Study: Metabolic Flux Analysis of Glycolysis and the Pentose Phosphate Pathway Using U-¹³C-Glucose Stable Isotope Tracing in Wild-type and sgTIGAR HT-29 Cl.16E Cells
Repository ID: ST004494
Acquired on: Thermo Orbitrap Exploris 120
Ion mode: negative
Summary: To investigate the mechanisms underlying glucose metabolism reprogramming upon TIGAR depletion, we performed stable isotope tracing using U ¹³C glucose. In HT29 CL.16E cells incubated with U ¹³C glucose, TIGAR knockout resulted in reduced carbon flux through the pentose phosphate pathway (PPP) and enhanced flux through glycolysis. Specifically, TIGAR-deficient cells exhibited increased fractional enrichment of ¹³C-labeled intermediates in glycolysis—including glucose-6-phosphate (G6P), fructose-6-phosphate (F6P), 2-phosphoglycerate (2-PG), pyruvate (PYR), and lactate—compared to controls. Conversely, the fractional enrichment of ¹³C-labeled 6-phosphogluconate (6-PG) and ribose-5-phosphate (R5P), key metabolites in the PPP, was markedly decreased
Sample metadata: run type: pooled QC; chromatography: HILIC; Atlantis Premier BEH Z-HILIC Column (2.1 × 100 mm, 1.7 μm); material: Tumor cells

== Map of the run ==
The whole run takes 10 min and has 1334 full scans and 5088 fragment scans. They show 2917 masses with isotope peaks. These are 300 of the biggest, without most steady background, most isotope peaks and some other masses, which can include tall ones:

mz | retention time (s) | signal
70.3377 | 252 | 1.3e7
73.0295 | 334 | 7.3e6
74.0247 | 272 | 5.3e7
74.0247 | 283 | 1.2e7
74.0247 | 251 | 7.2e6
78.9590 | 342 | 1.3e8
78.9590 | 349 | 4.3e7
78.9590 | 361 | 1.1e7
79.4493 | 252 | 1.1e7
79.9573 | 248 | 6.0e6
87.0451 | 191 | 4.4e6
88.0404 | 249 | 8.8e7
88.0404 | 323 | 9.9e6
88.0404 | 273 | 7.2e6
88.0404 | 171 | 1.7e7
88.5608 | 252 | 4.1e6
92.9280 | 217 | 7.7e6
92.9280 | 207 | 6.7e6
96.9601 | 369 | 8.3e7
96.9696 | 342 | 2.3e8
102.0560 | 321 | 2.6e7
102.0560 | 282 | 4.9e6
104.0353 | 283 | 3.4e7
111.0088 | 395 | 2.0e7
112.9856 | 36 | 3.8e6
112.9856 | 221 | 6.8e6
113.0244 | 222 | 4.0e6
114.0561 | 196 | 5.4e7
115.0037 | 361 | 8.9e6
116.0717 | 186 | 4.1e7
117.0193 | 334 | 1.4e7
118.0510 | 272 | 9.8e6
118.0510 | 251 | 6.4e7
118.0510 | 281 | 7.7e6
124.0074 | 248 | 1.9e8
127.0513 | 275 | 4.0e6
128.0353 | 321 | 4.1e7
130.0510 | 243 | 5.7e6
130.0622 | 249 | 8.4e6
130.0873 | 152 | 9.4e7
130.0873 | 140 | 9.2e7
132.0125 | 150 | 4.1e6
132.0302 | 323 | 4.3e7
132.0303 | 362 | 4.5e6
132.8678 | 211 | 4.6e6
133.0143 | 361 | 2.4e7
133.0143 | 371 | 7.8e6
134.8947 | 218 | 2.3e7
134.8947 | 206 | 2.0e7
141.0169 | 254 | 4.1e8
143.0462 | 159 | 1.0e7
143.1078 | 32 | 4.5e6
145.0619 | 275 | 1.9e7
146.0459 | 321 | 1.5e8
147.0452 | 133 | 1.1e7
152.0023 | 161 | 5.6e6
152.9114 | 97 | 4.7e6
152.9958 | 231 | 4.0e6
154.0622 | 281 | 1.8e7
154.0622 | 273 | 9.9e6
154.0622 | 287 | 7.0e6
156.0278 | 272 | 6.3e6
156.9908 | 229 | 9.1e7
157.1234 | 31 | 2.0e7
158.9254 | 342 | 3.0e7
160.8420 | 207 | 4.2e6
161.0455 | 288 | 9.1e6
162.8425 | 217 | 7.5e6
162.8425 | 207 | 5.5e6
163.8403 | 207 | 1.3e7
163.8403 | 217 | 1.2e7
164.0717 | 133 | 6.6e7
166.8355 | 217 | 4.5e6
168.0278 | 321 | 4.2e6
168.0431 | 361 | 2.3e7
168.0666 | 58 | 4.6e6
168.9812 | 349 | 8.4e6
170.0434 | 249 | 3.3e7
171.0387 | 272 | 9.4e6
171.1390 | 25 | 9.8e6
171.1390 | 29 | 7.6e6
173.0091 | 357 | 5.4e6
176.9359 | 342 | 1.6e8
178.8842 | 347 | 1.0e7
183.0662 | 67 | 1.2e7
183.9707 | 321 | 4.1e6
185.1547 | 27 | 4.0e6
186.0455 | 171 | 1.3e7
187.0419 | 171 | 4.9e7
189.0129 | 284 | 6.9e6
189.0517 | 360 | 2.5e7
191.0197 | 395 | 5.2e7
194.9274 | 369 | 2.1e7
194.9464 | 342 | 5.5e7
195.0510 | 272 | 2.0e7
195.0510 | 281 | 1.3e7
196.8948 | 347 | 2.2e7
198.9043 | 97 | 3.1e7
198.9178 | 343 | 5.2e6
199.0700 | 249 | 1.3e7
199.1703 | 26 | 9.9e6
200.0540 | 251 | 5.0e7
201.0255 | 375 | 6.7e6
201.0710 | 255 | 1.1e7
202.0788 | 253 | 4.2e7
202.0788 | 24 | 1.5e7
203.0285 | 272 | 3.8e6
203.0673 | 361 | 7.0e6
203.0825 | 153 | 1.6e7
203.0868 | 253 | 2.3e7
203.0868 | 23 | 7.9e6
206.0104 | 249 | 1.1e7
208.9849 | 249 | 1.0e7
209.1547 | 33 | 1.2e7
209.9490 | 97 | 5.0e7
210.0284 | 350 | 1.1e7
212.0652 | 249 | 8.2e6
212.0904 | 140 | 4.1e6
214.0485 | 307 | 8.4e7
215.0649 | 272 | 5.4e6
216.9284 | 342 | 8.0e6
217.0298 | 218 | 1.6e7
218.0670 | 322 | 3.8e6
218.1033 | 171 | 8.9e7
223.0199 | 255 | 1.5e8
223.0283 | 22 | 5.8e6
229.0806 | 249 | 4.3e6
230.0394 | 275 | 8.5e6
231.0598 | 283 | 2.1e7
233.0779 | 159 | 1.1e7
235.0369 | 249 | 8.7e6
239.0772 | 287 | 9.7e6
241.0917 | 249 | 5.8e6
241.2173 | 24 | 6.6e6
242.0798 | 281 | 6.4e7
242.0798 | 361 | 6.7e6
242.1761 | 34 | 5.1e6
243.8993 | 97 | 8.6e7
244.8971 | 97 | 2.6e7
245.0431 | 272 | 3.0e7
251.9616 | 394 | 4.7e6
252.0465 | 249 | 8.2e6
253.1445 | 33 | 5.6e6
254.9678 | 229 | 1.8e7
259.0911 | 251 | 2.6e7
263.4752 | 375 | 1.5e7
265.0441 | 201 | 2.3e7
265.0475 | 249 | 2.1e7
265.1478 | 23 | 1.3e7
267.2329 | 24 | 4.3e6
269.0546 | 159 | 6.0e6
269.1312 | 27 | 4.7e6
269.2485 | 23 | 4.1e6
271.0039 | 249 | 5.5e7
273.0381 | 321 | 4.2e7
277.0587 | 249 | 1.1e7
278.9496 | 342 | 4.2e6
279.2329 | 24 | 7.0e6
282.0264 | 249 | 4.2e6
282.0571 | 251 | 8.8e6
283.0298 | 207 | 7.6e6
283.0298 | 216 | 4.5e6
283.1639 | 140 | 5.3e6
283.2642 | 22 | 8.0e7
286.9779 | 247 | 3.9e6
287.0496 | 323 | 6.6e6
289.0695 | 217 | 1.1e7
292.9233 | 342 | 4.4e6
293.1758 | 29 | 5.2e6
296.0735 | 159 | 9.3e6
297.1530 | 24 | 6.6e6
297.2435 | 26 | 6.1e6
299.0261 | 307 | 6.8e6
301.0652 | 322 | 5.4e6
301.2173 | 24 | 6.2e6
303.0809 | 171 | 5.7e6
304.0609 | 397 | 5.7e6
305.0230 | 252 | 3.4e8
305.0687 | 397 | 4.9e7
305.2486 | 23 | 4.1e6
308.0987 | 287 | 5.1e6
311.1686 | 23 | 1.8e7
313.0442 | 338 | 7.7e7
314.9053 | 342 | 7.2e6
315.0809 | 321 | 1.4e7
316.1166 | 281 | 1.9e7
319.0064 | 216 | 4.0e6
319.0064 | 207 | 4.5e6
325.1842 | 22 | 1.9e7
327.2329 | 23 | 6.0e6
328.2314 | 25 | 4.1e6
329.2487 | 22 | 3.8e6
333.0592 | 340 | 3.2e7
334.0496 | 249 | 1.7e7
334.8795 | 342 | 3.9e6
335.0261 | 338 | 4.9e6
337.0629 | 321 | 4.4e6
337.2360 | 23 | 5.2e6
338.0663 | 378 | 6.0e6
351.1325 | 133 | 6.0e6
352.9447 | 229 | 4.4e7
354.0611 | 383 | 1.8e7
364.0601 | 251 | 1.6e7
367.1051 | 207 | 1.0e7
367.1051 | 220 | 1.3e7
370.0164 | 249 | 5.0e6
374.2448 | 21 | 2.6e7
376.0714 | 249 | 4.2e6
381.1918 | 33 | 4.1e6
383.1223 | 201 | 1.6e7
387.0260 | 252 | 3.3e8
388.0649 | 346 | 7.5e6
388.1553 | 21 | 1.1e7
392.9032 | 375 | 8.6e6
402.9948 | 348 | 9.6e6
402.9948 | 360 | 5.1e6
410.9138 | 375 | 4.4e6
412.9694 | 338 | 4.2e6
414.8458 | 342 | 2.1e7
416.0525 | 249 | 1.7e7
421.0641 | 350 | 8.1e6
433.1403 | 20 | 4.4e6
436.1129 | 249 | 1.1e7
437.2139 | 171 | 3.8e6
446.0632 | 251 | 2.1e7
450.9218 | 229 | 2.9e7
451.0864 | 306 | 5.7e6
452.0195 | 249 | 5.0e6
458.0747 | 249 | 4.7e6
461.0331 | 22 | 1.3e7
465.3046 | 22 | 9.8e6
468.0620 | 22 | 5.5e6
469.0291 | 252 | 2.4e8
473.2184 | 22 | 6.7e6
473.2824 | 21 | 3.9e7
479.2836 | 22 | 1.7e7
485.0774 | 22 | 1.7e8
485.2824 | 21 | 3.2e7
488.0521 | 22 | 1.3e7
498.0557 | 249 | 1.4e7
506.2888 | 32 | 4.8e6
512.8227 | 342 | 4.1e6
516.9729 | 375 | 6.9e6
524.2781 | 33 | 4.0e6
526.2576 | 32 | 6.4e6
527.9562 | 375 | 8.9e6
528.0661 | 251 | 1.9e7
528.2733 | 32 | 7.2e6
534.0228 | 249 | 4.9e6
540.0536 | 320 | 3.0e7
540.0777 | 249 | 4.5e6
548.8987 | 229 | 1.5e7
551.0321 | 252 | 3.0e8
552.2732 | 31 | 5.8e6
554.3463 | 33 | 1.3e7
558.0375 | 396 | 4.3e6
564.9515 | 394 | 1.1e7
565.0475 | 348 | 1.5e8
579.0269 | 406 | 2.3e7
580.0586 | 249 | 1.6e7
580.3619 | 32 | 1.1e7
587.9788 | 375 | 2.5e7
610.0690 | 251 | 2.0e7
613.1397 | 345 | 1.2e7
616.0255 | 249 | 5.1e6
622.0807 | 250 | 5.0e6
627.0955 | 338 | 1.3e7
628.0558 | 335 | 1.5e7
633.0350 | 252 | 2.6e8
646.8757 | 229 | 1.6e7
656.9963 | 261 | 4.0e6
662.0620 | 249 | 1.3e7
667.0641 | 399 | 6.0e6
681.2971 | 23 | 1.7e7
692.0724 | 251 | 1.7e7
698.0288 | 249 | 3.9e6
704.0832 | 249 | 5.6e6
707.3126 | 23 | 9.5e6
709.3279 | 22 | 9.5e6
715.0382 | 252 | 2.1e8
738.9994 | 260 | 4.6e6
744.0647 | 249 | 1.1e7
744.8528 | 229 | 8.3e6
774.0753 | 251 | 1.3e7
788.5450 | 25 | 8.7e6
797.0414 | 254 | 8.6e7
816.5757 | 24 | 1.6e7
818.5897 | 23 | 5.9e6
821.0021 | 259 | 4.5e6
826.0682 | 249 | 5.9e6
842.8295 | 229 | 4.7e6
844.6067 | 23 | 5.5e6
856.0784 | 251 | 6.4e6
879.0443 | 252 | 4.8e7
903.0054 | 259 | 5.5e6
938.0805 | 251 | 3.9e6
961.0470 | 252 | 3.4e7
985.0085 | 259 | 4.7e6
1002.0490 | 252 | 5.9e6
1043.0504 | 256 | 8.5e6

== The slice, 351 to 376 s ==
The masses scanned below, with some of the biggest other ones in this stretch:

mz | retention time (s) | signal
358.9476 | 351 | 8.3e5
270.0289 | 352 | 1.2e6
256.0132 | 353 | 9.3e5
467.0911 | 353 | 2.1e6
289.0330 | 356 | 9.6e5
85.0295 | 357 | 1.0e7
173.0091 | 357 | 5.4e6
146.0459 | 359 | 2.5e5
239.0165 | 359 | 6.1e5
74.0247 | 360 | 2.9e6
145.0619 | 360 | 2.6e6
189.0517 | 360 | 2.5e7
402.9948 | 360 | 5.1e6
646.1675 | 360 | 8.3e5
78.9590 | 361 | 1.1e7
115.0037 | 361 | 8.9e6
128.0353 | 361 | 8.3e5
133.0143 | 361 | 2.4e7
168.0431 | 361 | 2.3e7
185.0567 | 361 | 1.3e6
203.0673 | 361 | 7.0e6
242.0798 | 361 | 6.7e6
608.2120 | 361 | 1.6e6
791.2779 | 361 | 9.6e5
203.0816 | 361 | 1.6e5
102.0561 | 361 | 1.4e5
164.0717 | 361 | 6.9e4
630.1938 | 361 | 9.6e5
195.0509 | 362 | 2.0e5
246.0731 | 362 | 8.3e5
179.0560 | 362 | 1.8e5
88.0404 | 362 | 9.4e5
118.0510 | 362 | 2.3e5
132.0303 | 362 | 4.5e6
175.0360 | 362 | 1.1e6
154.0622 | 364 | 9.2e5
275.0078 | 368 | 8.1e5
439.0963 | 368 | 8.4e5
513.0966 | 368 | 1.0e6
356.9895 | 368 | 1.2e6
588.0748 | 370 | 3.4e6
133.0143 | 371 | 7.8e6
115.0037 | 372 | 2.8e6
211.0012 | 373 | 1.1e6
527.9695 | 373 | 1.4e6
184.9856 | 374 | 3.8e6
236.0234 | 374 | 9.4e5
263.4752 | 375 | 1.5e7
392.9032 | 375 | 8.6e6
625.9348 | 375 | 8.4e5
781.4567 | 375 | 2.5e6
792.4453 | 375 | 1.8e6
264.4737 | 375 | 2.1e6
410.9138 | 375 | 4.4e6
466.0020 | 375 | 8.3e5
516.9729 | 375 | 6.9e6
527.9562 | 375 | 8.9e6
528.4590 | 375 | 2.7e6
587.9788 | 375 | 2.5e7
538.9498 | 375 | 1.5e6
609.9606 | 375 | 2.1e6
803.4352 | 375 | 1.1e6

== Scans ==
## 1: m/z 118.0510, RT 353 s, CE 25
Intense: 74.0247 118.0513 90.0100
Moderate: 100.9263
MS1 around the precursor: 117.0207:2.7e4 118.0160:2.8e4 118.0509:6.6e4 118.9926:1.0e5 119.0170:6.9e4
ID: Ion C4H8NO3-, likely [M-H]- of C4H9NO3; structure open. Confidence 0.98.
Possible structures for C4H9NO3 [M-H]- (probability): threonine, CC(O)C(N)C(=O)O (0.36); O-methylserine, COCC(N)C(=O)O (0.05); other (0.59)
Peak assignments: 74.0247 C2H4NO2- (loss of C2H4O); 118.0513 C4H8NO3- precursor

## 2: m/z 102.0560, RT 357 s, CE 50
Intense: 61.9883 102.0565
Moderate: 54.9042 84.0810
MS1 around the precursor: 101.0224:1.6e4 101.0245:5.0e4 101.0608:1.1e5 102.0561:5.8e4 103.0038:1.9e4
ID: Tentative composition C4H8NO2-. Much of the strong signal is not assigned to this ion.

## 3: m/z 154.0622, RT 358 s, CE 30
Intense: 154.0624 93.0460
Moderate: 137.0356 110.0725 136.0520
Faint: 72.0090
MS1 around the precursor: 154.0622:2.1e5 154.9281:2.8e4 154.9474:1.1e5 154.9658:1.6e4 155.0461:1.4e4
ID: C6H9N3O2, seen as [M-H]-. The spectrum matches histidine, NC(Cc1c[nH]cn1)C(=O)O (MSI level 2). Belongs to Carboxylic acids and derivatives.
Peak assignments: 72.0090 C2H2NO2- (loss of C4H6N2); 93.0460 C5H5N2- (loss of CH3NO2); 110.0725 C5H8N3- (loss of CO2); 136.0520 C6H6N3O- (loss of H2O); 137.0356 C6H5N2O2- (loss of NH3); 154.0624 C6H8N3O2- precursor

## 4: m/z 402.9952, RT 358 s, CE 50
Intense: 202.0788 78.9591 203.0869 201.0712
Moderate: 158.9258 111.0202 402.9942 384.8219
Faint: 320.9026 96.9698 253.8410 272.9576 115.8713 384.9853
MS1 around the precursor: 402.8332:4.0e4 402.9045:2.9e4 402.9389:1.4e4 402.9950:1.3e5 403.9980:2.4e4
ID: Composition C9H13N2O12P2-; not identified further. Much of the strong signal is not assigned to this ion.

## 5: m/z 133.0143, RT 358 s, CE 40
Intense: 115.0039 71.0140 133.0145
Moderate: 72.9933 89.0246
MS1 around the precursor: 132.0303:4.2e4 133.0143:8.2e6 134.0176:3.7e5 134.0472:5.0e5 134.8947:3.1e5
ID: Level 2: Malic acid | C4H6O5 | [M-H]- | O=C(O)CC(O)C(=O)O.
Peak assignments: 71.0140 C3H3O2- (loss of CH2O3); 72.9933 C2HO3- (loss of C2H4O2); 89.0246 C3H5O3- (loss of CO2); 115.0039 C4H3O4- (loss of H2O); 133.0145 C4H5O5- precursor

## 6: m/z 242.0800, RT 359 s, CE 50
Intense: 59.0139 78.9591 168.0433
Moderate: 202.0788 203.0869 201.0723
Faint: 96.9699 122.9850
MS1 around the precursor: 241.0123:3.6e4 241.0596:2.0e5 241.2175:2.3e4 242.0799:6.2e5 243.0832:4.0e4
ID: Composition C7H17NO6P-; not identified further. Confidence 0.95.
Peak assignments: 59.0139 C2H3O2-; 78.9591 O3P-; 168.0433 C4H11NO4P- (loss of C3H6O2)

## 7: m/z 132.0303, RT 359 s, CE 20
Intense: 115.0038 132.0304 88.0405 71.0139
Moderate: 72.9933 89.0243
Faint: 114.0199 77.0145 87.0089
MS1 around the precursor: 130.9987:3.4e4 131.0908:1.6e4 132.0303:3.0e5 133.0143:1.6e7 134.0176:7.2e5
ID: Composition C4H6NO4-; not identified further. Confidence 1.00.
Peak assignments: 71.0139 C3H3O2- (loss of CH3NO2); 72.9933 C2HO3- (loss of C2H5NO); 88.0405 C3H6NO2- (loss of CO2); 89.0243 C3H5O3- (loss of HNCO); 115.0038 C4H3O4- (loss of NH3); 132.0304 C4H6NO4- precursor

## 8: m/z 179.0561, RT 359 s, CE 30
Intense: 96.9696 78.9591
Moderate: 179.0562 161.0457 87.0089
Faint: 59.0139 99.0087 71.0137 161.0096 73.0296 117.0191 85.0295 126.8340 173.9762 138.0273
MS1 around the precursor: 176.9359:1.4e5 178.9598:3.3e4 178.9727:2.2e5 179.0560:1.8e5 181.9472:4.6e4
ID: Composition C6H11O6-; not identified further. Much of the strong signal is not assigned to this ion. The spectrum may be mixed.

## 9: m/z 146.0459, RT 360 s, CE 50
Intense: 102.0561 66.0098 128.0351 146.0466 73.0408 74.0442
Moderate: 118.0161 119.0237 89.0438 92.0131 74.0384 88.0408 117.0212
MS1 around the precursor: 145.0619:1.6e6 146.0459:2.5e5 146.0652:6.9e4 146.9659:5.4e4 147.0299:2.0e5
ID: [M-H]- of C5H9NO4, probably glutamic acid, NC(CCC(=O)O)C(=O)O.

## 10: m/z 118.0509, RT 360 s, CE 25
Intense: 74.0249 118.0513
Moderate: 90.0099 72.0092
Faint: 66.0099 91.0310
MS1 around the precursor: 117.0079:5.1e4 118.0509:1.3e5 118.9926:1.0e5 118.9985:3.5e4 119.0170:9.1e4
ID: [M-H]- of C4H9NO3, probably threonine, CC(O)C(N)C(=O)O. Confidence 0.79. Class: Carboxylic acids and derivatives.
Possible structures for C4H9NO3 [M-H]- (probability): threonine, CC(O)C(N)C(=O)O (0.79); 1-amino-1,3-dihydroxybutan-2-one, CC(O)C(=O)C(N)O (0.04); other (0.17)
Peak assignments: 72.0092 C2H2NO2- (loss of C2H6O); 74.0249 C2H4NO2- glycinate; 118.0513 C4H8NO3- precursor

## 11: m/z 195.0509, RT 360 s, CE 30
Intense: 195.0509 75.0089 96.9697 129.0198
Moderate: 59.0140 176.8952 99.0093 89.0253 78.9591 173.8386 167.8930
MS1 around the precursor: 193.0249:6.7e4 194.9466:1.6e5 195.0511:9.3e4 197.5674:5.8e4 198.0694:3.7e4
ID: [M-H]- of C6H12O7; probably Gluconic acid, O=C(O)C(O)C(O)C(O)C(O)CO or a near isomer. Confidence 0.86. The spectrum may be mixed.
Peak assignments: 59.0140 C2H3O2-; 75.0089 C2H3O3-; 89.0253 C3H5O3-; 99.0093 C4H3O3-; 129.0198 C5H5O4-; 195.0509 C6H11O7- precursor

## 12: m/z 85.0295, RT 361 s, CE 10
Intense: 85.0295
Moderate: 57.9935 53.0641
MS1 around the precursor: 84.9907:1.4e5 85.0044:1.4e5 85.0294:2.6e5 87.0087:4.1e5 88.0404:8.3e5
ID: Tentative composition C4H5O2-. Possibly formed in the source. The spectrum may be mixed.

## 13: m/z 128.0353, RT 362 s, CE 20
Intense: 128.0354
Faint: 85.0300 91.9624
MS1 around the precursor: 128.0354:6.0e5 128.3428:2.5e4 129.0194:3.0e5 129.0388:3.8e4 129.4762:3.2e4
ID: Composition C5H6NO3-; not identified further. This scan alone may not settle the call. Confidence 0.98.
Peak assignments: 85.0300 C4H5O2- (loss of HNCO); 128.0354 C5H6NO3- precursor

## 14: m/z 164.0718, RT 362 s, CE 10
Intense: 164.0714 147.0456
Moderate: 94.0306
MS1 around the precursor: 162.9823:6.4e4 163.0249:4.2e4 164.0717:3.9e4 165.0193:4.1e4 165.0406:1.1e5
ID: Ion C9H10NO2-, likely [M-H]- of C9H11NO2; structure open. This scan alone may not settle the call. Confidence 0.72.
Peak assignments: 94.0306 C5H4NO- (loss of C4H6O); 147.0456 C9H7O2- (loss of NH3); 164.0714 C9H10NO2- precursor

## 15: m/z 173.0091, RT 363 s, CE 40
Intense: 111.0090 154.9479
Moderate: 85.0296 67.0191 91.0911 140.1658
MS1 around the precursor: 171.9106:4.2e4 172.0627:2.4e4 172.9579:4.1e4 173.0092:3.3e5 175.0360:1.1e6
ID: Ion C6H5O6-, likely [M-H]- of C6H6O6; structure open. Confidence 0.86.
Possible structures (probability): 5-oxooxolane-2,3-dicarboxylic acid, O=C1CC(C(=O)O)C(C(=O)O)O1 as [M-H]- (0.06); O=C1OC2C(O)C(=O)OC2C1O as [M-H]- (0.05); 3-(carboxymethyl)-4-oxooxetane-2-carboxylic acid, O=C(O)CC1C(=O)OC1C(=O)O as [M-H]- (0.04); Citric acid, O=C(O)CC(O)(CC(=O)O)C(=O)O as [M-H-H2O]- (0.04); other (0.81)
Peak assignments: 67.0191 C4H3O-; 85.0296 C4H5O2- (loss of C2O4); 111.0090 C5H3O3- (loss of CH2O3)

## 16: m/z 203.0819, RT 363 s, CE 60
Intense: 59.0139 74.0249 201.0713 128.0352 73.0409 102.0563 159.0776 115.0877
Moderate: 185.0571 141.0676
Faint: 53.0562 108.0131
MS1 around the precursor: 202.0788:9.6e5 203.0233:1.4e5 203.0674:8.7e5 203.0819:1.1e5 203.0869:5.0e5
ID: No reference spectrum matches. No confident formula. Small ions: 115.0877 C5H11N2O-, 102.0563 C4H8NO2-, 74.0249 C2H4NO2-, 73.0409 C2H5N2O-, 59.0139 C2H3O2-. The spectrum may be mixed.

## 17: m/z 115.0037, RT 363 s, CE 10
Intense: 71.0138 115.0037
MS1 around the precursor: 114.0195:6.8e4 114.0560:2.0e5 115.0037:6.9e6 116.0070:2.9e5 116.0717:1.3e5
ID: Elutes with scan 5, and the two masses fit one molecule, C4H6O5, as [M-H]- there and [M-H-H2O]- here. That would make the ion C4H3O4-.
Peak assignments: 71.0138 C3H3O2- (loss of CO2); 115.0037 C4H3O4- precursor

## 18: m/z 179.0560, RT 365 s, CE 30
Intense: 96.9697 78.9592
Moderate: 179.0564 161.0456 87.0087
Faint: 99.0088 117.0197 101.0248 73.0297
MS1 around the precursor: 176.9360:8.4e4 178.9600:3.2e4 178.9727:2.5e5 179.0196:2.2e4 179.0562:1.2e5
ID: Tentative composition C6H11O6-. Much of the strong signal is not assigned to this ion. The spectrum may be mixed.

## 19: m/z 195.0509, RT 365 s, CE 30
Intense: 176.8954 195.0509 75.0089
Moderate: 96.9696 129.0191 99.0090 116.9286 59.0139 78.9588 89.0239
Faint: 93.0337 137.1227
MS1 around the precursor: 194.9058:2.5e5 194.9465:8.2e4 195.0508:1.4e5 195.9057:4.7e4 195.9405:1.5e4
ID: Composition C6H11O7-; not identified further. This scan alone may not settle the call. The spectrum may be mixed.

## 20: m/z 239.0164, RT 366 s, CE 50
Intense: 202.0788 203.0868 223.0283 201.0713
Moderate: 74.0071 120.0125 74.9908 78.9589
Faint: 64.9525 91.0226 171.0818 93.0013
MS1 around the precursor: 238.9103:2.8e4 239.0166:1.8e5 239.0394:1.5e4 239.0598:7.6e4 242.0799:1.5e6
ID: Composition C6H11N2O4S2-; not identified further. Much of the strong signal is not assigned to this ion.

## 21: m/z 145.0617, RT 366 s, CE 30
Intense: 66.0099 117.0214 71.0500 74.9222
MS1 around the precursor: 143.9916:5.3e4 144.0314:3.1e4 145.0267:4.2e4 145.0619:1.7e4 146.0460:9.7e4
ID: Composition C5H9N2O3-; not identified further. This scan alone may not settle the call. The spectrum may be mixed.

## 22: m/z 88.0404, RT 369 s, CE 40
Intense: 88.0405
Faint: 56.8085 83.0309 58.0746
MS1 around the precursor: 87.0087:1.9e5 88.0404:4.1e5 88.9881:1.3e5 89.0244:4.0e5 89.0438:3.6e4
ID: Composition C3H6NO2-; not identified further. Possibly formed in the source.

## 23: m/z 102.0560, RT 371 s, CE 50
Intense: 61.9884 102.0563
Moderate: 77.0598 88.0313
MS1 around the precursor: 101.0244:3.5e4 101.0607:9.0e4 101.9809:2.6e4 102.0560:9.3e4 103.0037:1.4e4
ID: Tentative composition C4H8NO2-. Much of the strong signal is not assigned to this ion.

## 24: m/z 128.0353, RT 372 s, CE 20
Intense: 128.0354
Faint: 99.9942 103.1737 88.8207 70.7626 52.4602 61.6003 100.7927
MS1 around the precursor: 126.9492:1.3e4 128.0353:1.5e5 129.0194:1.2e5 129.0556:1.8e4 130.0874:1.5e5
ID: Composition C5H6NO3-; not identified further. This scan alone may not settle the call.

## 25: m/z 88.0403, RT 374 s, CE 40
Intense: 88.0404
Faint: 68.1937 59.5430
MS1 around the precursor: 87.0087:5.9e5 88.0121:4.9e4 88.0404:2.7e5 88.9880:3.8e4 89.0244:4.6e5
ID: Composition C3H6NO2-; not identified further. Possibly formed in the source.

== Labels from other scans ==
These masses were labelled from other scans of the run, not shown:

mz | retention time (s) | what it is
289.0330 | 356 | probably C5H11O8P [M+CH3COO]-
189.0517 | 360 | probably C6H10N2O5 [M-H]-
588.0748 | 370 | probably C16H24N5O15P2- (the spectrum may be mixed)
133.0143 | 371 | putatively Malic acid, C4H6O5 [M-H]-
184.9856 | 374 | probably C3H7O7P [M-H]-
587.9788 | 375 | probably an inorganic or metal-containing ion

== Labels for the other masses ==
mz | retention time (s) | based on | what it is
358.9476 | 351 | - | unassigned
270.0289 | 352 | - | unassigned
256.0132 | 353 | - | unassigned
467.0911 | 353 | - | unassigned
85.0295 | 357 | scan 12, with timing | C4H5O2-, probably an in-source fragment of the molecule that gives 173.0091 (C6H6O6)
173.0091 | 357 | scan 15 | probably C6H6O6 [M-H]-
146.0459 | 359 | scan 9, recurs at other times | likely glutamic acid, C5H9NO4 [M-H]- (perhaps background, or a peak's tail)
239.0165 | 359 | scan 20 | probably C6H11N2O4S2- (the spectrum may be mixed)
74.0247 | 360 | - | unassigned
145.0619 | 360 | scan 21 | probably C5H9N2O3- (the spectrum may be mixed)
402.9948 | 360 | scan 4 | probably C9H13N2O12P2- (the spectrum may be mixed)
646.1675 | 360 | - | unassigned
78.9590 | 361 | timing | probably an in-source fragment of the molecule that gives 242.0798 (C7H17NO6P-)
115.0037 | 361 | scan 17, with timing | probably [M-H-H2O]- of the molecule that gives 133.0143 (putatively Malic acid)
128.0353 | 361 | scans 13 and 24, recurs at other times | probably C5H6NO3- (perhaps background, or a peak's tail)
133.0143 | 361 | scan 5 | putatively Malic acid, C4H6O5 [M-H]-
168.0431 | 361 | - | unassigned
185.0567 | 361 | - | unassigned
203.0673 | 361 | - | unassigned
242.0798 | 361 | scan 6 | C7H17NO6P-
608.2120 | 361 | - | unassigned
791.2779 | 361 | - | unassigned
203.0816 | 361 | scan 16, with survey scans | probably an isotope peak of 202.0788
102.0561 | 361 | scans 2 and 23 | tentatively C4H8NO2- (the spectrum may be mixed)
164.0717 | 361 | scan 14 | probably C9H11NO2 [M-H]-
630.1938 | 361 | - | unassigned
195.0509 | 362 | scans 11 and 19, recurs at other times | likely Gluconic acid or an isomer, C6H12O7 [M-H]- (the spectrum may be mixed) (perhaps background, or a peak's tail)
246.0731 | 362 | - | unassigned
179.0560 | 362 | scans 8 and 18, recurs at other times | probably C6H11O6- (the spectrum may be mixed) (perhaps background, or a peak's tail)
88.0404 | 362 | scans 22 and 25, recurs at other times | probably C3H6NO2- (perhaps background, or a peak's tail)
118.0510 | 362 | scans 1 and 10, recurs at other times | likely threonine, C4H9NO3 [M-H]- (perhaps background, or a peak's tail)
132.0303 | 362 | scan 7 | C4H6NO4-
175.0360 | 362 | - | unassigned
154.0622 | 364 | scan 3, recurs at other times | putatively histidine, C6H9N3O2 [M-H]- (perhaps background, or a peak's tail)
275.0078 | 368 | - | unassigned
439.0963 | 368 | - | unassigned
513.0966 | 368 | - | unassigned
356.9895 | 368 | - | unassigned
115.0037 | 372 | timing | probably [M-H-H2O]- of the molecule that gives 133.0143 (putatively Malic acid)
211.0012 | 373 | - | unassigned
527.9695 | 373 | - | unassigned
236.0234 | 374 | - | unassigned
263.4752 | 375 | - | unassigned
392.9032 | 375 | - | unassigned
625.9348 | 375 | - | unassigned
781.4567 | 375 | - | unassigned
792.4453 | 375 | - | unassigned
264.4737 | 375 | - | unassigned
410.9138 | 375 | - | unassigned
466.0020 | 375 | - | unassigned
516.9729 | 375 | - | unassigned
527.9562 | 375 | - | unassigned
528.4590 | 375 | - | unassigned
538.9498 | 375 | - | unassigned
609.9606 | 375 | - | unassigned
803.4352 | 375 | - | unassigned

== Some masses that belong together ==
- At 357 s, 2 masses probably come from one molecule, C6H6O6: 173.0091 [M-H]- and 85.0295 fragment.
- At 361 s, 2 masses probably come from one molecule, putatively Malic acid (C4H6O5): 133.0143 [M-H]- and 115.0037 [M-H-H2O]-.
- At 371 s, 2 masses probably come from one molecule, putatively Malic acid (C4H6O5): 133.0143 [M-H]- and 115.0037 [M-H-H2O]-.